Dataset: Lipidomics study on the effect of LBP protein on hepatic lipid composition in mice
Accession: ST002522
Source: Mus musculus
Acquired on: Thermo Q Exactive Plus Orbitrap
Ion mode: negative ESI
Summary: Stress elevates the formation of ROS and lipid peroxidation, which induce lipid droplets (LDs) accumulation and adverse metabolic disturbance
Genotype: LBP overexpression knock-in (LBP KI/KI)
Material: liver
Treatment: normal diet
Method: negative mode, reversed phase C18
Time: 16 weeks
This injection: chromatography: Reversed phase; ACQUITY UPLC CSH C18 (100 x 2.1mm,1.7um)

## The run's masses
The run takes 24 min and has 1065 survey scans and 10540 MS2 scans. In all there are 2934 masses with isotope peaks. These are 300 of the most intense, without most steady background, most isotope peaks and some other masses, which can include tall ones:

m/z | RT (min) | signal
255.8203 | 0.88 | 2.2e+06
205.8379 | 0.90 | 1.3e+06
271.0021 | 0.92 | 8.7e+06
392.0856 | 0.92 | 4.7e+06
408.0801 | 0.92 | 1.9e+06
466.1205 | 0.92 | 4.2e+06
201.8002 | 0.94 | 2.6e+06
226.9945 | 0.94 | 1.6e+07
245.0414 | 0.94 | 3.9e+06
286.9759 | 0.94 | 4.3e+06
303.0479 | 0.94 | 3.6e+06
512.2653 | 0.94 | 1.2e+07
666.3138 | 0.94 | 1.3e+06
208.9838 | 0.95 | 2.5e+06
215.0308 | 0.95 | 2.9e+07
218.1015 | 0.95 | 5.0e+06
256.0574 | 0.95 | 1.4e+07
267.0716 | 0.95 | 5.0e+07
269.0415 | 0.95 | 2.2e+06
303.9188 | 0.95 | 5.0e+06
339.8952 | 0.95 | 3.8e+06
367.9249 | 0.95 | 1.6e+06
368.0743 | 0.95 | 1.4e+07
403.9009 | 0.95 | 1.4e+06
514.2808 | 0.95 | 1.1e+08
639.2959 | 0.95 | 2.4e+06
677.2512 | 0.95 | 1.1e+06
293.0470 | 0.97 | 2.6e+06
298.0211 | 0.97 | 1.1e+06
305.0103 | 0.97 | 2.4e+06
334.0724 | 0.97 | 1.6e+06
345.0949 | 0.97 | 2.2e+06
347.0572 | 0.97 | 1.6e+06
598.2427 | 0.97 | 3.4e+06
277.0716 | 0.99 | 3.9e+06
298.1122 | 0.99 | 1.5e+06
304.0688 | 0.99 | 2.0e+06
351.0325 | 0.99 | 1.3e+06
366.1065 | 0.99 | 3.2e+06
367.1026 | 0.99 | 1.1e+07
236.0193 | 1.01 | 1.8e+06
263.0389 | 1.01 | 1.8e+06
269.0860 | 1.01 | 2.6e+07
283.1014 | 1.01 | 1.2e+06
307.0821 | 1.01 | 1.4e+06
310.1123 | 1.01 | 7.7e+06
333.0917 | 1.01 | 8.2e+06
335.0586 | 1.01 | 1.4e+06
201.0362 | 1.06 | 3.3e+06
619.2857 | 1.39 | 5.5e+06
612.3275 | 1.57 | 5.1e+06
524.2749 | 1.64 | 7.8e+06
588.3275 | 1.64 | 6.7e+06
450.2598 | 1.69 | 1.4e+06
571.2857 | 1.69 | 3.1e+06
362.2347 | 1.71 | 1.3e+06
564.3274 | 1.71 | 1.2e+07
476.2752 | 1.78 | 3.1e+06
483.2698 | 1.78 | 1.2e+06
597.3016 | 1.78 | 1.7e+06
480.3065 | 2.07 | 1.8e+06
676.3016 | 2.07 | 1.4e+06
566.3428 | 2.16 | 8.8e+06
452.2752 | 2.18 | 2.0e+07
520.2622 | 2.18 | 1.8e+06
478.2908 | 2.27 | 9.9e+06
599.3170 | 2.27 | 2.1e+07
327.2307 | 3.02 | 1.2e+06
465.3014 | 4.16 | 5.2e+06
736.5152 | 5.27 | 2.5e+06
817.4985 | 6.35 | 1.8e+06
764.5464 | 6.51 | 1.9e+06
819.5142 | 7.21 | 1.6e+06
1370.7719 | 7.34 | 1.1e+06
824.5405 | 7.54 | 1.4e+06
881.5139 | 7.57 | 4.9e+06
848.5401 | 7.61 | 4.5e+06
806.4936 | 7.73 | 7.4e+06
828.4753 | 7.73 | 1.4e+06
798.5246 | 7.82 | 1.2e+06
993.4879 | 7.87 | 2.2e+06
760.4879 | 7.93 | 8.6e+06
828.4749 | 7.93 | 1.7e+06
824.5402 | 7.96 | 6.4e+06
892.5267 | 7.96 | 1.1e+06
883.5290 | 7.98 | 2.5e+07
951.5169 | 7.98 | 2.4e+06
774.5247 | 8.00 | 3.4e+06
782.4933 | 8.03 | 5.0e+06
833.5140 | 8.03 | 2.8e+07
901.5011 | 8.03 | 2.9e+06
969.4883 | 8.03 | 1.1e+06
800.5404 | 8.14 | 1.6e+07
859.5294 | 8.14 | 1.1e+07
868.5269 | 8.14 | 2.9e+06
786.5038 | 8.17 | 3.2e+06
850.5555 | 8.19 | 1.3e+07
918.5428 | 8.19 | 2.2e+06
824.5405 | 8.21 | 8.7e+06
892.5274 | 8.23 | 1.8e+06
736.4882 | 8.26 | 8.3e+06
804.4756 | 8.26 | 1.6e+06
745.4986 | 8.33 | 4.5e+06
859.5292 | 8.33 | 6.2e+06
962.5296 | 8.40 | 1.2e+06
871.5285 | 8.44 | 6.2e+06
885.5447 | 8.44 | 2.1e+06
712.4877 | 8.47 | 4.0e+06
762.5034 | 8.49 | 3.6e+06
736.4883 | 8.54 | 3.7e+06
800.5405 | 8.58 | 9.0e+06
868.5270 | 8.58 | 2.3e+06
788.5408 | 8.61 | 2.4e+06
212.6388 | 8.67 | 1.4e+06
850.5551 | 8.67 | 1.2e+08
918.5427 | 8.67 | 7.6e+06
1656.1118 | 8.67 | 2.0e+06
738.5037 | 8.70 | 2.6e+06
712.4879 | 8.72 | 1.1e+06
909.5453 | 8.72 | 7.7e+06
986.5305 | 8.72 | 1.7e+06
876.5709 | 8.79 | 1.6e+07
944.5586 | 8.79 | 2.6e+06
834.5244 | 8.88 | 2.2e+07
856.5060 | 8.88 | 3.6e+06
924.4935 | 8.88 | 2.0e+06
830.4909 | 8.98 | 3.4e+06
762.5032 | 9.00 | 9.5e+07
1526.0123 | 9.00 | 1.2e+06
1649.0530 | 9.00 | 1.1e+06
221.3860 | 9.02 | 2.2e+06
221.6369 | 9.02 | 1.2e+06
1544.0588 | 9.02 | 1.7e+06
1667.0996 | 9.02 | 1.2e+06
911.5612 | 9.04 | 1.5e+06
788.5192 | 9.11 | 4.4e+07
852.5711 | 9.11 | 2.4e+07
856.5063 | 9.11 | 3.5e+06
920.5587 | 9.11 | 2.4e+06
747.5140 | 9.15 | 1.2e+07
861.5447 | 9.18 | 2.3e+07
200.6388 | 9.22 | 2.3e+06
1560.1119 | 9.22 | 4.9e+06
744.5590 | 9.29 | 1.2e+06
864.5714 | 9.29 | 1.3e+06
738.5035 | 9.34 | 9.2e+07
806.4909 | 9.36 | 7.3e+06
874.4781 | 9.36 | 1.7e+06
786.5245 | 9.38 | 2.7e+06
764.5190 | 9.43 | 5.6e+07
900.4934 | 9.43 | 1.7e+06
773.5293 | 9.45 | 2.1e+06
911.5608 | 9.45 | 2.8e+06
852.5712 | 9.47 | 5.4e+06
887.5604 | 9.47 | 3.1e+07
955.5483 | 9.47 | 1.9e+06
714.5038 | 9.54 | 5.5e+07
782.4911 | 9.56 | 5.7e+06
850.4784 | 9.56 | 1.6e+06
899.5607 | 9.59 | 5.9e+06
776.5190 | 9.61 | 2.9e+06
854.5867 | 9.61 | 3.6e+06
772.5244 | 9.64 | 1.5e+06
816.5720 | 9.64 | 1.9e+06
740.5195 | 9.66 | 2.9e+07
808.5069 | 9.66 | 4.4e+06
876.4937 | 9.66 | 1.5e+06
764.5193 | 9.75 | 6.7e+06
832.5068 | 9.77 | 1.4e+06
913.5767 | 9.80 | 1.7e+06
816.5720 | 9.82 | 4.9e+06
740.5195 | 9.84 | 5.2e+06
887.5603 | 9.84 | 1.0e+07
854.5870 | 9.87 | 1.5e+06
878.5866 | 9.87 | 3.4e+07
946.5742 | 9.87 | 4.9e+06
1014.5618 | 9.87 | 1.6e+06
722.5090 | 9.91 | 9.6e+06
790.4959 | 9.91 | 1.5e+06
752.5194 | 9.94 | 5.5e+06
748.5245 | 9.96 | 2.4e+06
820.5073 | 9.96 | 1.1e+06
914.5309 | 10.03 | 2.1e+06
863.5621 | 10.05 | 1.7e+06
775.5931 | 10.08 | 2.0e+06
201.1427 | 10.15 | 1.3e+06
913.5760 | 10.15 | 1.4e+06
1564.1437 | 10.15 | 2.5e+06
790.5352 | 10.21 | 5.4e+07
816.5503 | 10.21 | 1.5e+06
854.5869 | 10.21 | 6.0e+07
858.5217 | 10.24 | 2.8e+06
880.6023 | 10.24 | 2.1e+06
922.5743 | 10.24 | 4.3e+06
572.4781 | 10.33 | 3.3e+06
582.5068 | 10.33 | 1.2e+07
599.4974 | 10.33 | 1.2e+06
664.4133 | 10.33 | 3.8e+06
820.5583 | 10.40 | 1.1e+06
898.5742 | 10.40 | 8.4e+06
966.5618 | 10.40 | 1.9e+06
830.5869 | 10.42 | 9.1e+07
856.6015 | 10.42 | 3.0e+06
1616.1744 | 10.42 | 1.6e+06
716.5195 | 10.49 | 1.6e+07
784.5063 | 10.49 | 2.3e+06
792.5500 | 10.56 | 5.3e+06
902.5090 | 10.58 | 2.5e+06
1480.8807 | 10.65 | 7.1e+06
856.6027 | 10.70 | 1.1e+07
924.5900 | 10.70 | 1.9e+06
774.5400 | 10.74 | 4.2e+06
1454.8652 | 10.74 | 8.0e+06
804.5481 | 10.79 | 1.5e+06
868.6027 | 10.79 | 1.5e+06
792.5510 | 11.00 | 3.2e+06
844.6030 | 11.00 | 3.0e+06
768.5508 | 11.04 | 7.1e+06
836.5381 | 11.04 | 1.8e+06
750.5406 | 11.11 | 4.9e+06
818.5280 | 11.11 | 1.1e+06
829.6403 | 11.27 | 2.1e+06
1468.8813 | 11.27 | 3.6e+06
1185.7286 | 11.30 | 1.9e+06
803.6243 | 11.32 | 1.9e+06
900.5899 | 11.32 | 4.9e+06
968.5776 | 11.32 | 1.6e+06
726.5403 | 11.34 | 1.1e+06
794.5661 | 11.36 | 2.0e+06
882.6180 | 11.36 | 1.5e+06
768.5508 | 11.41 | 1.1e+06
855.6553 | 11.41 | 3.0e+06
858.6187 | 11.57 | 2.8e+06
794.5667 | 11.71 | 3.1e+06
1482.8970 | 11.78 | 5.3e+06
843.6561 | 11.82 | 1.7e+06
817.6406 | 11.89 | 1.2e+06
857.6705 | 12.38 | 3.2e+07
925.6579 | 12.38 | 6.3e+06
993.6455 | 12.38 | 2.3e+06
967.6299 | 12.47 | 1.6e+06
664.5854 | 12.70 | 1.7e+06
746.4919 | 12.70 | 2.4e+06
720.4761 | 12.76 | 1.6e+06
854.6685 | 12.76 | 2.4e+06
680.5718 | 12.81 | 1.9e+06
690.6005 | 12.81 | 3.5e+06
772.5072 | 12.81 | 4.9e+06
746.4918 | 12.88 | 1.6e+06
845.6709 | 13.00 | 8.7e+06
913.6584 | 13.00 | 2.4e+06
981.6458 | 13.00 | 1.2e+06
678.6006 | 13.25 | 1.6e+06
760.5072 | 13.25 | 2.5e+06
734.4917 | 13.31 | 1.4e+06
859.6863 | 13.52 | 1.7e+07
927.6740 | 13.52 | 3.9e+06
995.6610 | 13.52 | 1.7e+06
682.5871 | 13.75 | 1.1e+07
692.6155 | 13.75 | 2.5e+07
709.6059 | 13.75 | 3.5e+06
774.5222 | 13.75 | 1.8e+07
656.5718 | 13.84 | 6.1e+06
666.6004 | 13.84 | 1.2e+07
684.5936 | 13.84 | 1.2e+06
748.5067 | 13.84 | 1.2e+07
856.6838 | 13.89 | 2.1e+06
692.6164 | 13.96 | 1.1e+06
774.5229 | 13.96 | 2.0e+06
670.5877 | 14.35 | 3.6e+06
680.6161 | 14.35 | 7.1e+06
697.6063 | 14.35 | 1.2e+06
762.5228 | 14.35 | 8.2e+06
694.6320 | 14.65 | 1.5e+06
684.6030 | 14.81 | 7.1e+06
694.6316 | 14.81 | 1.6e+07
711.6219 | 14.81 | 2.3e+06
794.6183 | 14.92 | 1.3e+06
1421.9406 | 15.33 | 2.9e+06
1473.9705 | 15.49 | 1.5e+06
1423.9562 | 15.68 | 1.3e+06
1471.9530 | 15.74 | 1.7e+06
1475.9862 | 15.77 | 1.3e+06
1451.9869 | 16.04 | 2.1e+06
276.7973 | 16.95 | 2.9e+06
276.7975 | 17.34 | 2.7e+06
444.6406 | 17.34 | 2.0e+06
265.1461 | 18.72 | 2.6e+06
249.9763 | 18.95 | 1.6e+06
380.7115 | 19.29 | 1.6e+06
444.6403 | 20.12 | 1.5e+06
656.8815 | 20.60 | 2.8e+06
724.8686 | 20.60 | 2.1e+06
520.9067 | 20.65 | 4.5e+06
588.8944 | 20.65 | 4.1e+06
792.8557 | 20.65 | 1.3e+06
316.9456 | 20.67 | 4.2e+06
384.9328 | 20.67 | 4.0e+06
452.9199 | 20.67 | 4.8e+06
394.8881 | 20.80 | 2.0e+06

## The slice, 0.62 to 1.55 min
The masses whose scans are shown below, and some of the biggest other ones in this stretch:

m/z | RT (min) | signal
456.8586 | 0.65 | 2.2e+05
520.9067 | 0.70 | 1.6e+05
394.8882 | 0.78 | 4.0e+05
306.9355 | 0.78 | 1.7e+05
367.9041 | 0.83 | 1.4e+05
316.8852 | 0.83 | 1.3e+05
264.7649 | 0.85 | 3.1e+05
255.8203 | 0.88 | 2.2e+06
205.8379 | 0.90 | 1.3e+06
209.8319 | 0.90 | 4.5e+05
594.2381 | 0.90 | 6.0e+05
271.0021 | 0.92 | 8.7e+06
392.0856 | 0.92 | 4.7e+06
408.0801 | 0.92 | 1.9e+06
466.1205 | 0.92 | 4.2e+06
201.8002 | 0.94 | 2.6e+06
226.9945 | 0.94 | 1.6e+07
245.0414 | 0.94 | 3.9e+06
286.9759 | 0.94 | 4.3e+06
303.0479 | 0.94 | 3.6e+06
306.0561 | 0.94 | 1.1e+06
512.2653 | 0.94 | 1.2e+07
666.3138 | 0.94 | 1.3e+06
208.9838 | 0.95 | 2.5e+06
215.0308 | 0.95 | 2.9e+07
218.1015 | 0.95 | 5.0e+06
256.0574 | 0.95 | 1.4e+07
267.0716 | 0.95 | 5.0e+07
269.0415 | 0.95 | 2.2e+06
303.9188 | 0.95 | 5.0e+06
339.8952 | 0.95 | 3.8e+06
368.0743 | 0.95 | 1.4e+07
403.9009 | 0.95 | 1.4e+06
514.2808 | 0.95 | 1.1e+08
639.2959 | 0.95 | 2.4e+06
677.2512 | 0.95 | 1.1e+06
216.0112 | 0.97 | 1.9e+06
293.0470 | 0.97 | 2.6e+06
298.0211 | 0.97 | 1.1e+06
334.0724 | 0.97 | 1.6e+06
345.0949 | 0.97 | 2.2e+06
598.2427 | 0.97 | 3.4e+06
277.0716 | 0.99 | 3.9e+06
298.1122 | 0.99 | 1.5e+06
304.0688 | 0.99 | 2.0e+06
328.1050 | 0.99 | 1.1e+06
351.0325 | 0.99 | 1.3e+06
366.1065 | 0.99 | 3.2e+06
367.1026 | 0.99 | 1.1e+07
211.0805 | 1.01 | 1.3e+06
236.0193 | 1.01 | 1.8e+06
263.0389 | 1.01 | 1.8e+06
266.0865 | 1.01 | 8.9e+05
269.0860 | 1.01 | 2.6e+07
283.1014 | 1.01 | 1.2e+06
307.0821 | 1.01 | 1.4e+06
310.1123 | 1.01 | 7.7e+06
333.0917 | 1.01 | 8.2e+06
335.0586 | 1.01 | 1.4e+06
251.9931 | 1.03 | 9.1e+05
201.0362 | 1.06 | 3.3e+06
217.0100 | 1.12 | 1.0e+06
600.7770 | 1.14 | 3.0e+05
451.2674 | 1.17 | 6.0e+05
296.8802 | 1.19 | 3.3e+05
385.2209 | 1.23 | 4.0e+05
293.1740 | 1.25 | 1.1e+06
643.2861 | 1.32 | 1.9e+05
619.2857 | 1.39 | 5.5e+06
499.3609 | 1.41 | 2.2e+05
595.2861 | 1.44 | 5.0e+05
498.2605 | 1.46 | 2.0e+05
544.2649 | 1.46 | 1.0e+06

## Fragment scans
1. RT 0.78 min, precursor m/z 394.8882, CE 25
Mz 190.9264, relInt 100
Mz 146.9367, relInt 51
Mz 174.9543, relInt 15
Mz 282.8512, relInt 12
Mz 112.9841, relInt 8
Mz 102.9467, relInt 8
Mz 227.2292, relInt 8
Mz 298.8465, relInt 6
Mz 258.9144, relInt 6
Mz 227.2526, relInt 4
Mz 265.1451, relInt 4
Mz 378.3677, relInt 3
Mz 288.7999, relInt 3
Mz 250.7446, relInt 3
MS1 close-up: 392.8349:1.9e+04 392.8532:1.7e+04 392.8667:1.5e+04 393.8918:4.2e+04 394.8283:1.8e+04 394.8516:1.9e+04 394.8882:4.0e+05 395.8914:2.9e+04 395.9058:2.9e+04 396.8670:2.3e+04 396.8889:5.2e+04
Likely inorganic or metal-containing ion. (p = 0.80)

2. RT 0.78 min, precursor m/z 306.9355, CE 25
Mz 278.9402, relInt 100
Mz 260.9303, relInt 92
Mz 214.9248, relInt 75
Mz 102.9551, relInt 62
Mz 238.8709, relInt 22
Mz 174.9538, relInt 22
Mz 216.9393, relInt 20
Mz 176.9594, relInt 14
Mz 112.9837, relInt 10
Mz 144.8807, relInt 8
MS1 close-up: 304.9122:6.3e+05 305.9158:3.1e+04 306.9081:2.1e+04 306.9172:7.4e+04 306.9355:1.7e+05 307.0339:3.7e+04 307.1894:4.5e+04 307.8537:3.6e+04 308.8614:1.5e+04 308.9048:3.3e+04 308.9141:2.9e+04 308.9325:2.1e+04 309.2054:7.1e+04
Likely inorganic or metal-containing ion. (p = 0.80) The spectrum may be mixed.

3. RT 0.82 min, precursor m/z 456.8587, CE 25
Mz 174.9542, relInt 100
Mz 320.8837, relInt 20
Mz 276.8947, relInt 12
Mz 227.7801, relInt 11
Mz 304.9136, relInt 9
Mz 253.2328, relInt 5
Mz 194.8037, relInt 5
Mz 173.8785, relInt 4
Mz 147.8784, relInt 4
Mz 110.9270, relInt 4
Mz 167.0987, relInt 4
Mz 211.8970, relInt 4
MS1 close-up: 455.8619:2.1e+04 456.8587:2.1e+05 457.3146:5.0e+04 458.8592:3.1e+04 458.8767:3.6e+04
Likely inorganic or metal-containing ion. (p = 0.80)

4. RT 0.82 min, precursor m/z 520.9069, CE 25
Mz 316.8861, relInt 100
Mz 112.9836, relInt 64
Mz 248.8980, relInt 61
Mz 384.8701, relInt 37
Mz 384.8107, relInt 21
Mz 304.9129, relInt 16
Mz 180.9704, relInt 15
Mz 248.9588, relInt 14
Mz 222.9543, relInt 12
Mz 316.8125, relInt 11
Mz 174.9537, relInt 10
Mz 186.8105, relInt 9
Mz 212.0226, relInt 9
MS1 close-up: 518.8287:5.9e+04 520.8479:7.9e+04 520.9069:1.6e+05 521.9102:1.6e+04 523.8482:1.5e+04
Likely inorganic or metal-containing ion. (p = 0.80)

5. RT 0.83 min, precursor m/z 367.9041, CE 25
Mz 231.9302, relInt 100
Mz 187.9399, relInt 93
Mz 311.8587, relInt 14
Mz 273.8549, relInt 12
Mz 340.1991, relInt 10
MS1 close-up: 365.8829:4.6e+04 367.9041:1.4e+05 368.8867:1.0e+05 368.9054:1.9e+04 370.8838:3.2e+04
Likely inorganic or metal-containing ion. (p = 0.80)

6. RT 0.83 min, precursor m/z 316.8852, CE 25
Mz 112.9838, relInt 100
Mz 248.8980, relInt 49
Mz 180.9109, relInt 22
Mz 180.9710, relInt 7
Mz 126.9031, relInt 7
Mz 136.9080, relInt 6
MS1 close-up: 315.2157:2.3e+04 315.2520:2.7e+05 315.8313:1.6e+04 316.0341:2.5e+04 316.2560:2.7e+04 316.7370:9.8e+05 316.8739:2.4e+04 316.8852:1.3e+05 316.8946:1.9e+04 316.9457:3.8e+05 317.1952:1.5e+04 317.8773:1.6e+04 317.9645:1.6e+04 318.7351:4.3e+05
Likely inorganic or metal-containing ion. (p = 0.80) The spectrum may be mixed.

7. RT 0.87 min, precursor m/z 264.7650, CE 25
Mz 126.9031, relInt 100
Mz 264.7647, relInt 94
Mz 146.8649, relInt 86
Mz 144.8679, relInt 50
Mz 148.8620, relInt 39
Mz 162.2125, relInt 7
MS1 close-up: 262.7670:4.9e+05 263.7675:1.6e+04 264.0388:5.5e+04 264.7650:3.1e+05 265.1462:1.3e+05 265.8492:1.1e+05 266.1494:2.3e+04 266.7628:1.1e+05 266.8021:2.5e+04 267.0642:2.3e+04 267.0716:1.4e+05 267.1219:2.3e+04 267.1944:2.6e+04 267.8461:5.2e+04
Likely inorganic or metal-containing ion. (p = 0.80)

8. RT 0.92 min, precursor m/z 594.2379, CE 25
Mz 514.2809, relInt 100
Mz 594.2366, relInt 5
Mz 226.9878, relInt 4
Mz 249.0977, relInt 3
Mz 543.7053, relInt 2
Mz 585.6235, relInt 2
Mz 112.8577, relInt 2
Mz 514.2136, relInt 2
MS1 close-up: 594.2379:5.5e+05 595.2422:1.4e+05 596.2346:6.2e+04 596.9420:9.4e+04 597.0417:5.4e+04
Best ion formula, uncertain: C26H44NO10S2-. (p = 0.72).
Peaks:
514.2809: C26H44NO7S- (SO3 lost)
594.2366: C26H44NO10S2- precursor

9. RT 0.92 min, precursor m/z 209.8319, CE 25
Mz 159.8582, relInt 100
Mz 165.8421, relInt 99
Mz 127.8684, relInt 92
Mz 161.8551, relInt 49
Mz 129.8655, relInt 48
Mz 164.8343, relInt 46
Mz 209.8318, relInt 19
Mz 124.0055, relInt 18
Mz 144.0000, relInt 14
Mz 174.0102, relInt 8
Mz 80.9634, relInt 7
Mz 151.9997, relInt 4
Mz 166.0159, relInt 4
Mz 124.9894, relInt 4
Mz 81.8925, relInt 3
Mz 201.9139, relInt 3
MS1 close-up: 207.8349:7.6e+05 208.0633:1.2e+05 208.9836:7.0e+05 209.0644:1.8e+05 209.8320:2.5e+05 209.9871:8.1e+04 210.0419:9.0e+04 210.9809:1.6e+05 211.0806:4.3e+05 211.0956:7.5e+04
Likely inorganic or metal-containing ion. (p = 0.80)

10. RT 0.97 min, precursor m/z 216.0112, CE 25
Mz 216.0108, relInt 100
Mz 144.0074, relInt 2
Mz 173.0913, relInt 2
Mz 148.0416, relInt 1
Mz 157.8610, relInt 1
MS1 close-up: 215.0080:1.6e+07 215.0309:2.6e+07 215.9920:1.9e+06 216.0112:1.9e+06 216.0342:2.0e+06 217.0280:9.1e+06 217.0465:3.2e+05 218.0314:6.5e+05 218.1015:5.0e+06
Best ion formula, uncertain: C11H6NO2S-. The spectrum may be mixed.

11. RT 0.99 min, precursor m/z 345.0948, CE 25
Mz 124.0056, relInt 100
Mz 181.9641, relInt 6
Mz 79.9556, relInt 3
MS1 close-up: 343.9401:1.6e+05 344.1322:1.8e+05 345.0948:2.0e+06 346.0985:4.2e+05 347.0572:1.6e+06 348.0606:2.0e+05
Formula candidates: C12H18N4O6P- 0.14. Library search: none.

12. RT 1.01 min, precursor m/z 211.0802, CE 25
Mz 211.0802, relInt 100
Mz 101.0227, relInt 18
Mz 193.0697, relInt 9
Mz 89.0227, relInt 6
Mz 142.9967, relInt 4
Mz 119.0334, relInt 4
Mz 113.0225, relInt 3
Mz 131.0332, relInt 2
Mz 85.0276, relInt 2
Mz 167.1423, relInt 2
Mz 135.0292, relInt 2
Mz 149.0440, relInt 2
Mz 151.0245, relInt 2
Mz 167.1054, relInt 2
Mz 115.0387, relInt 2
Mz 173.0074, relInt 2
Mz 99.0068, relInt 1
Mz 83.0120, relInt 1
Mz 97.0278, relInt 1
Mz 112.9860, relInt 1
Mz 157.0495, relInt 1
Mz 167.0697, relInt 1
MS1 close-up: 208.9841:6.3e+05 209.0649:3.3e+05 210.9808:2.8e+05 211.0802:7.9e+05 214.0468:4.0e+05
Best ion formula, uncertain: C7H15O7-.

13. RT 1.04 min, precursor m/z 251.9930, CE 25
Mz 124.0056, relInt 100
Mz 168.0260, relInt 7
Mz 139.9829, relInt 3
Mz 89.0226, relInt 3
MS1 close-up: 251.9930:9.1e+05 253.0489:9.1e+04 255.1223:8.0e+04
Formula candidates: C5H8N3O5P2- 0.12. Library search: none.

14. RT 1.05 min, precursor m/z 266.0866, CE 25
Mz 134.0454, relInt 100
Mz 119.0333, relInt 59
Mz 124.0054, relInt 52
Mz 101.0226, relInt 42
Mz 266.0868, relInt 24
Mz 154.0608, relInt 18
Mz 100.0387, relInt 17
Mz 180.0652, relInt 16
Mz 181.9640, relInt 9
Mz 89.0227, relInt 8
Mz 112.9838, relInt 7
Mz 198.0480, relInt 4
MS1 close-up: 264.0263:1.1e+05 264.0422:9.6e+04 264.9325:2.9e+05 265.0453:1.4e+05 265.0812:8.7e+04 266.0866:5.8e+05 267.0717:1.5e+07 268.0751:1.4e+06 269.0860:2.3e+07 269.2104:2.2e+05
Best ion formula, uncertain: C9H16NO8-. Another ion of the same compound would help confirm this. (p = 0.87).
Peaks:
100.0387: C4H6NO2-
119.0333: C4H7O4-
134.0454: C4H8NO4-
266.0868: C9H16NO8- precursor

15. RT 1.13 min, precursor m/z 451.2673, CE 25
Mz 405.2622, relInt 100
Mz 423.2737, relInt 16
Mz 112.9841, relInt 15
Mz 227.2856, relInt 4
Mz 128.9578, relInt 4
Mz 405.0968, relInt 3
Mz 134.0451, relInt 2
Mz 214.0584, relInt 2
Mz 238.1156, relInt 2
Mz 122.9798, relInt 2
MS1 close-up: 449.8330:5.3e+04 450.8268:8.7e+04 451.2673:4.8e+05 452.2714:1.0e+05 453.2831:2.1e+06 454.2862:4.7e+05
The ion is C25H39O7-. (p = 0.93).
Peaks:
405.2622: C24H37O5- (CH2O2 lost)

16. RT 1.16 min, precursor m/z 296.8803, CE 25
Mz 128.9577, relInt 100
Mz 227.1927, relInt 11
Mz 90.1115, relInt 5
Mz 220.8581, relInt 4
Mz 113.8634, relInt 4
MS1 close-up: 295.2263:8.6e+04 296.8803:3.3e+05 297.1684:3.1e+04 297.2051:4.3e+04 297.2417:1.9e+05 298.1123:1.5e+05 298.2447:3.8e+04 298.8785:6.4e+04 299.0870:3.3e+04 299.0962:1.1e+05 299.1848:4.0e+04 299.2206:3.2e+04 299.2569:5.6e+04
Likely inorganic or metal-containing ion. (p = 0.65)

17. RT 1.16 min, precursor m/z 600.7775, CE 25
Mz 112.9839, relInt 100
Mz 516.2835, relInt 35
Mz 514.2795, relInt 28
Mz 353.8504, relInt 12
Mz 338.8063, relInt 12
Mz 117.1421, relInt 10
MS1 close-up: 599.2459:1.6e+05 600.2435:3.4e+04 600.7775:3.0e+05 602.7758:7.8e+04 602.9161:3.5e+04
Likely inorganic or metal-containing ion. This scan alone may not settle the call. (p = 0.78)

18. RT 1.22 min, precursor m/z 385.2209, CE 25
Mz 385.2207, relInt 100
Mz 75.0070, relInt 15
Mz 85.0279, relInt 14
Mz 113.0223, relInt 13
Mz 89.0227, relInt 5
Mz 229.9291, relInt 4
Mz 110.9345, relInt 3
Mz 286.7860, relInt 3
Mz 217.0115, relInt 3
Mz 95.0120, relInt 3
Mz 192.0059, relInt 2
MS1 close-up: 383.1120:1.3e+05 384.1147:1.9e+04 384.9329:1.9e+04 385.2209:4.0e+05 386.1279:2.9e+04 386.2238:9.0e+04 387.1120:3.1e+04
Best ion formula, uncertain: C20H33O7-. This scan alone may not settle the call.

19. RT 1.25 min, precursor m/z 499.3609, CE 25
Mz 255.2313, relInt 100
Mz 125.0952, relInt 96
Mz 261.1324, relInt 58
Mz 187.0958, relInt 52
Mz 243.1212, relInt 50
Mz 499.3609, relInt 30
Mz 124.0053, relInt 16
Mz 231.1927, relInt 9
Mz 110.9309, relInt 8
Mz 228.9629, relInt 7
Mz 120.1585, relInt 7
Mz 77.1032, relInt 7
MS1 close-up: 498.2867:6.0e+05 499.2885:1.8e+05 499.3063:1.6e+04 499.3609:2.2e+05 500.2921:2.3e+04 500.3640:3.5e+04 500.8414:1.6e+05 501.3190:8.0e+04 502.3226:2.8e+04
The ion is C28H51O7-. (p = 1.00). Likely class: Glycerolipids.
Peaks:
187.0958: C9H15O4-
243.1212: C12H19O5-
255.2313: C16H31O2-
261.1324: C12H21O6-
499.3609: C28H51O7- precursor

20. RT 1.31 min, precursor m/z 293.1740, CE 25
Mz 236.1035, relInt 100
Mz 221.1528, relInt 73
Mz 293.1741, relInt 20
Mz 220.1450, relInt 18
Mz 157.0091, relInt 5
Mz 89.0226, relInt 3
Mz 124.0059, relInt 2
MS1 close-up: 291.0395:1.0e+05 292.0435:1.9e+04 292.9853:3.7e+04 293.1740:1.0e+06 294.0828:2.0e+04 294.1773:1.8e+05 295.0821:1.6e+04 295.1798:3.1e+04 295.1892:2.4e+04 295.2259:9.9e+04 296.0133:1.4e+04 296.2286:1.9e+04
The ion is C17H25O4-. (p = 1.00).
Peaks:
220.1450: C14H20O2-•
221.1528: C14H21O2- (C3H4O2 lost)
236.1035: C13H16O4-•
293.1741: C17H25O4- precursor

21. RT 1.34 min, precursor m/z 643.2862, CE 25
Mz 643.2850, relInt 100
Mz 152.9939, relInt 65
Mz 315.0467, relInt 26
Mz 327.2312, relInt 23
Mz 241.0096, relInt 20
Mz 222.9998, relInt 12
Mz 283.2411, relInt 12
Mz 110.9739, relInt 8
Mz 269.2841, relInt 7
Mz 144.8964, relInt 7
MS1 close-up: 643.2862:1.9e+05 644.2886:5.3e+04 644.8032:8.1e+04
lysophosphatidylinositol; LPI 22:6; C31H49O12P; [M-H]-.
Peaks:
152.9939: C3H6O5P-
222.9998: C6H8O7P-
241.0096: C6H10O8P-
283.2411: C21H31-
315.0467: C9H16O10P-
327.2312: C22H31O2-
643.2850: C31H48O12P- precursor

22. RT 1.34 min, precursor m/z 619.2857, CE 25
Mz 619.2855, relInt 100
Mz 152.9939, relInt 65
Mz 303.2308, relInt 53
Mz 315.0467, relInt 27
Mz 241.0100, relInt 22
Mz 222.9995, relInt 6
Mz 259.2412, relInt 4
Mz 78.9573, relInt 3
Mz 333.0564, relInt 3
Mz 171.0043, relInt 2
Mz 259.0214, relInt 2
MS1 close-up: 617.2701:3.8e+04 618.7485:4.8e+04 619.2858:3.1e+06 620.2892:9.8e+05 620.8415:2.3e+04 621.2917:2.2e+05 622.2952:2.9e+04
LPI 20:4, C29H49O12P, [M-H]-; lysophosphatidylinositol by its class-specific fragments. The chain is known only by its carbons and double bonds.
Peaks:
152.9939: C3H6O5P-
222.9995: C6H8O7P-
241.0100: C6H10O8P-
259.2412: C19H31-
303.2308: C20H31O2-
315.0467: C9H16O10P-
333.0564: C9H18O11P-
619.2855: C29H48O12P- precursor

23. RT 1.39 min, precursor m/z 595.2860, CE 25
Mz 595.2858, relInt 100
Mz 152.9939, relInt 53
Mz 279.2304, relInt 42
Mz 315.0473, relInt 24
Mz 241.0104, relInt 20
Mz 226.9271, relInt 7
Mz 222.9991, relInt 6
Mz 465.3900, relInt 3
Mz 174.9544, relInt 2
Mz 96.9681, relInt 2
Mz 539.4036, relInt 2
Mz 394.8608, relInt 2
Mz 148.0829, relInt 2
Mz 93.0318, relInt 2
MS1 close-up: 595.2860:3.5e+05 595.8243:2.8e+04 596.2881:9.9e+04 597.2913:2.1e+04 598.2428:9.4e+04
Lipid: LPI 18:2 (C27H49O12P, [M-H]-). Double-bond position and branching are not determined.
Peaks:
96.9681: H2O4P-
152.9939: C3H6O5P-
222.9991: C6H8O7P-
241.0104: C6H10O8P-
279.2304: C18H31O2-
315.0473: C9H16O10P-
595.2858: C27H48O12P- precursor

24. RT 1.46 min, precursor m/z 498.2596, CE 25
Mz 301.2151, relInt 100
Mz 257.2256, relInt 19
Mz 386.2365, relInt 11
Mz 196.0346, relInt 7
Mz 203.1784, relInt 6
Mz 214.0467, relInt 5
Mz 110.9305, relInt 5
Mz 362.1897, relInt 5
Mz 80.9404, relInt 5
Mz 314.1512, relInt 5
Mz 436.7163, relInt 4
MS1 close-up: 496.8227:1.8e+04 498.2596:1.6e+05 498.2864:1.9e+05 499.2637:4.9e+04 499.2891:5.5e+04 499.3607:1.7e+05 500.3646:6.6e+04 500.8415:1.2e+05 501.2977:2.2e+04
Probably LPE 20:5, C25H42NO7P, as [M-H]-. (p = 0.84) The spectrum may be mixed.
Peaks:
203.1784: C15H23-
214.0467: C5H13NO6P-
257.2256: C19H29-
301.2151: C20H29O2-
314.1512: C15H25NO4P-

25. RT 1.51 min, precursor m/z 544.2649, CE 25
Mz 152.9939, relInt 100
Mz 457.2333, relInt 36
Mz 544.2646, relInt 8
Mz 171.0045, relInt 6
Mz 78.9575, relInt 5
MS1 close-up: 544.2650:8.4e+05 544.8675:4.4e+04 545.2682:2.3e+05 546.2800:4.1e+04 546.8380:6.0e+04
Appears at about the same time as scan 24, and together they fit one molecule, C25H42NO7P, as [M-H]- there and [M+HCOO]- here. The ion is then C26H43NO9P-.
Peaks:
152.9939: C3H6O5P-
171.0045: C3H8O6P-
457.2333: C23H38O7P- (C3H5NO2 lost)
544.2646: C26H43NO9P- precursor

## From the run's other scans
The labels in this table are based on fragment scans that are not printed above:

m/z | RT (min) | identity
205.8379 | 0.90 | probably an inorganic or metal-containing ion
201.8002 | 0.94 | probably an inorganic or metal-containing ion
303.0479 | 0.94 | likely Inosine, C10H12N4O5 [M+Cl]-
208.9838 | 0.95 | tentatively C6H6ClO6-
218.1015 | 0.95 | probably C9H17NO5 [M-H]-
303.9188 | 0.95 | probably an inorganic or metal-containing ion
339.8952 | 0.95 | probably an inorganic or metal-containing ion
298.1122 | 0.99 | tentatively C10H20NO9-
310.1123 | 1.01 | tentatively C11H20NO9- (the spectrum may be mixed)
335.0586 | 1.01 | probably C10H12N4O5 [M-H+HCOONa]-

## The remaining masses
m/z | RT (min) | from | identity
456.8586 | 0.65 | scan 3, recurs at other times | probably an inorganic or metal-containing ion (perhaps background, or a peak's tail)
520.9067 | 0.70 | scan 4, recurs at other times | probably an inorganic or metal-containing ion (perhaps background, or a peak's tail)
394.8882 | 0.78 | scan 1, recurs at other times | probably an inorganic or metal-containing ion (perhaps background, or a peak's tail)
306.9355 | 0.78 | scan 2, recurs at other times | probably an inorganic or metal-containing ion (perhaps background, or a peak's tail)
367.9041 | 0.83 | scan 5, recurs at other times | probably an inorganic or metal-containing ion (perhaps background, or a peak's tail)
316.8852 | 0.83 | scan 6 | probably an inorganic or metal-containing ion
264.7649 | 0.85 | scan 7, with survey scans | probably an isotope peak of 262.7670
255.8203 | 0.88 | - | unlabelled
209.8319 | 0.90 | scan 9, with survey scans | probably an isotope peak of 207.8349
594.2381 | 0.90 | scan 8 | tentatively C26H44NO10S2-
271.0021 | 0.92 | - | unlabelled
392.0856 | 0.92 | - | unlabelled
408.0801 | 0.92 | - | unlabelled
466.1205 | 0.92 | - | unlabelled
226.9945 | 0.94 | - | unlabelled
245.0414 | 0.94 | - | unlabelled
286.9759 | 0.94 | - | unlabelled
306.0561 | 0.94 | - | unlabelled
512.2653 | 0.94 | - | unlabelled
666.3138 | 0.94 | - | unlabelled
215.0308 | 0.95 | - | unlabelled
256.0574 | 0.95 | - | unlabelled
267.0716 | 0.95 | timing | probably [M-H]- of the molecule that gives 303.0479 (likely Inosine)
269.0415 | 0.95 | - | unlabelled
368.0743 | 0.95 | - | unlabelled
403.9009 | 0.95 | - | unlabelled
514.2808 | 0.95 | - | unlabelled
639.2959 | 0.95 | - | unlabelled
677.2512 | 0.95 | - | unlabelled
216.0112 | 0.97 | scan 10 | tentatively C11H6NO2S- (the spectrum may be mixed)
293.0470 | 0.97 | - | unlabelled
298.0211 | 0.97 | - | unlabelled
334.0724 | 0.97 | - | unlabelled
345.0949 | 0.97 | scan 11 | unlabelled
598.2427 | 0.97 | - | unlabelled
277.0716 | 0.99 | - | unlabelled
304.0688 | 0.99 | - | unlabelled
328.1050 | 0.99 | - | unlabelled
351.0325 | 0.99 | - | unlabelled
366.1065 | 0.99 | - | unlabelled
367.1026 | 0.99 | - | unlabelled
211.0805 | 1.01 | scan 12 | tentatively C7H15O7-
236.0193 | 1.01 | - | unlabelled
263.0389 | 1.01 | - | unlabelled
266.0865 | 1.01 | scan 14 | tentatively C9H16NO8-
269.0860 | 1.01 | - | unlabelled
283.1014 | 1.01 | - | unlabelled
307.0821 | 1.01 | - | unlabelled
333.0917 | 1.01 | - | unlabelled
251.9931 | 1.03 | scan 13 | unlabelled
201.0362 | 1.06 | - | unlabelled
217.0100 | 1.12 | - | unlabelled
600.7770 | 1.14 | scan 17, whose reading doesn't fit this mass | unlabelled
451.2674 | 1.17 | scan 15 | C25H39O7-
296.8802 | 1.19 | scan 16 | probably an inorganic or metal-containing ion
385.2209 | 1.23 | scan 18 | tentatively C20H33O7-
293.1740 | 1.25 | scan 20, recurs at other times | C17H25O4- (perhaps background, or a peak's tail)
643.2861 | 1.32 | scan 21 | LPI 22:6, C31H49O12P [M-H]-
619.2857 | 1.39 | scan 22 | LPI 20:4, C29H49O12P [M-H]-
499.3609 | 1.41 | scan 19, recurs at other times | C28H51O7- (perhaps background, or a peak's tail)
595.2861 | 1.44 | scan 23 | LPI 18:2, C27H49O12P [M-H]-
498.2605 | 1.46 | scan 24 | likely LPE 20:5, C25H42NO7P [M-H]- (the spectrum may be mixed)
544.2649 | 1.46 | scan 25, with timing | probably [M+HCOO]- of the molecule that gives 498.2605 (likely LPE 20:5)

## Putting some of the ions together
- At 0.94 min, 2 masses probably come from one molecule, likely Inosine (C10H12N4O5): 303.0479 [M+Cl]- and 267.0716 [M-H]-.
- At 1.46 min, 2 masses probably come from one molecule, likely LPE 20:5 (C25H42NO7P): 498.2605 [M-H]- and 544.2649 [M+HCOO]-.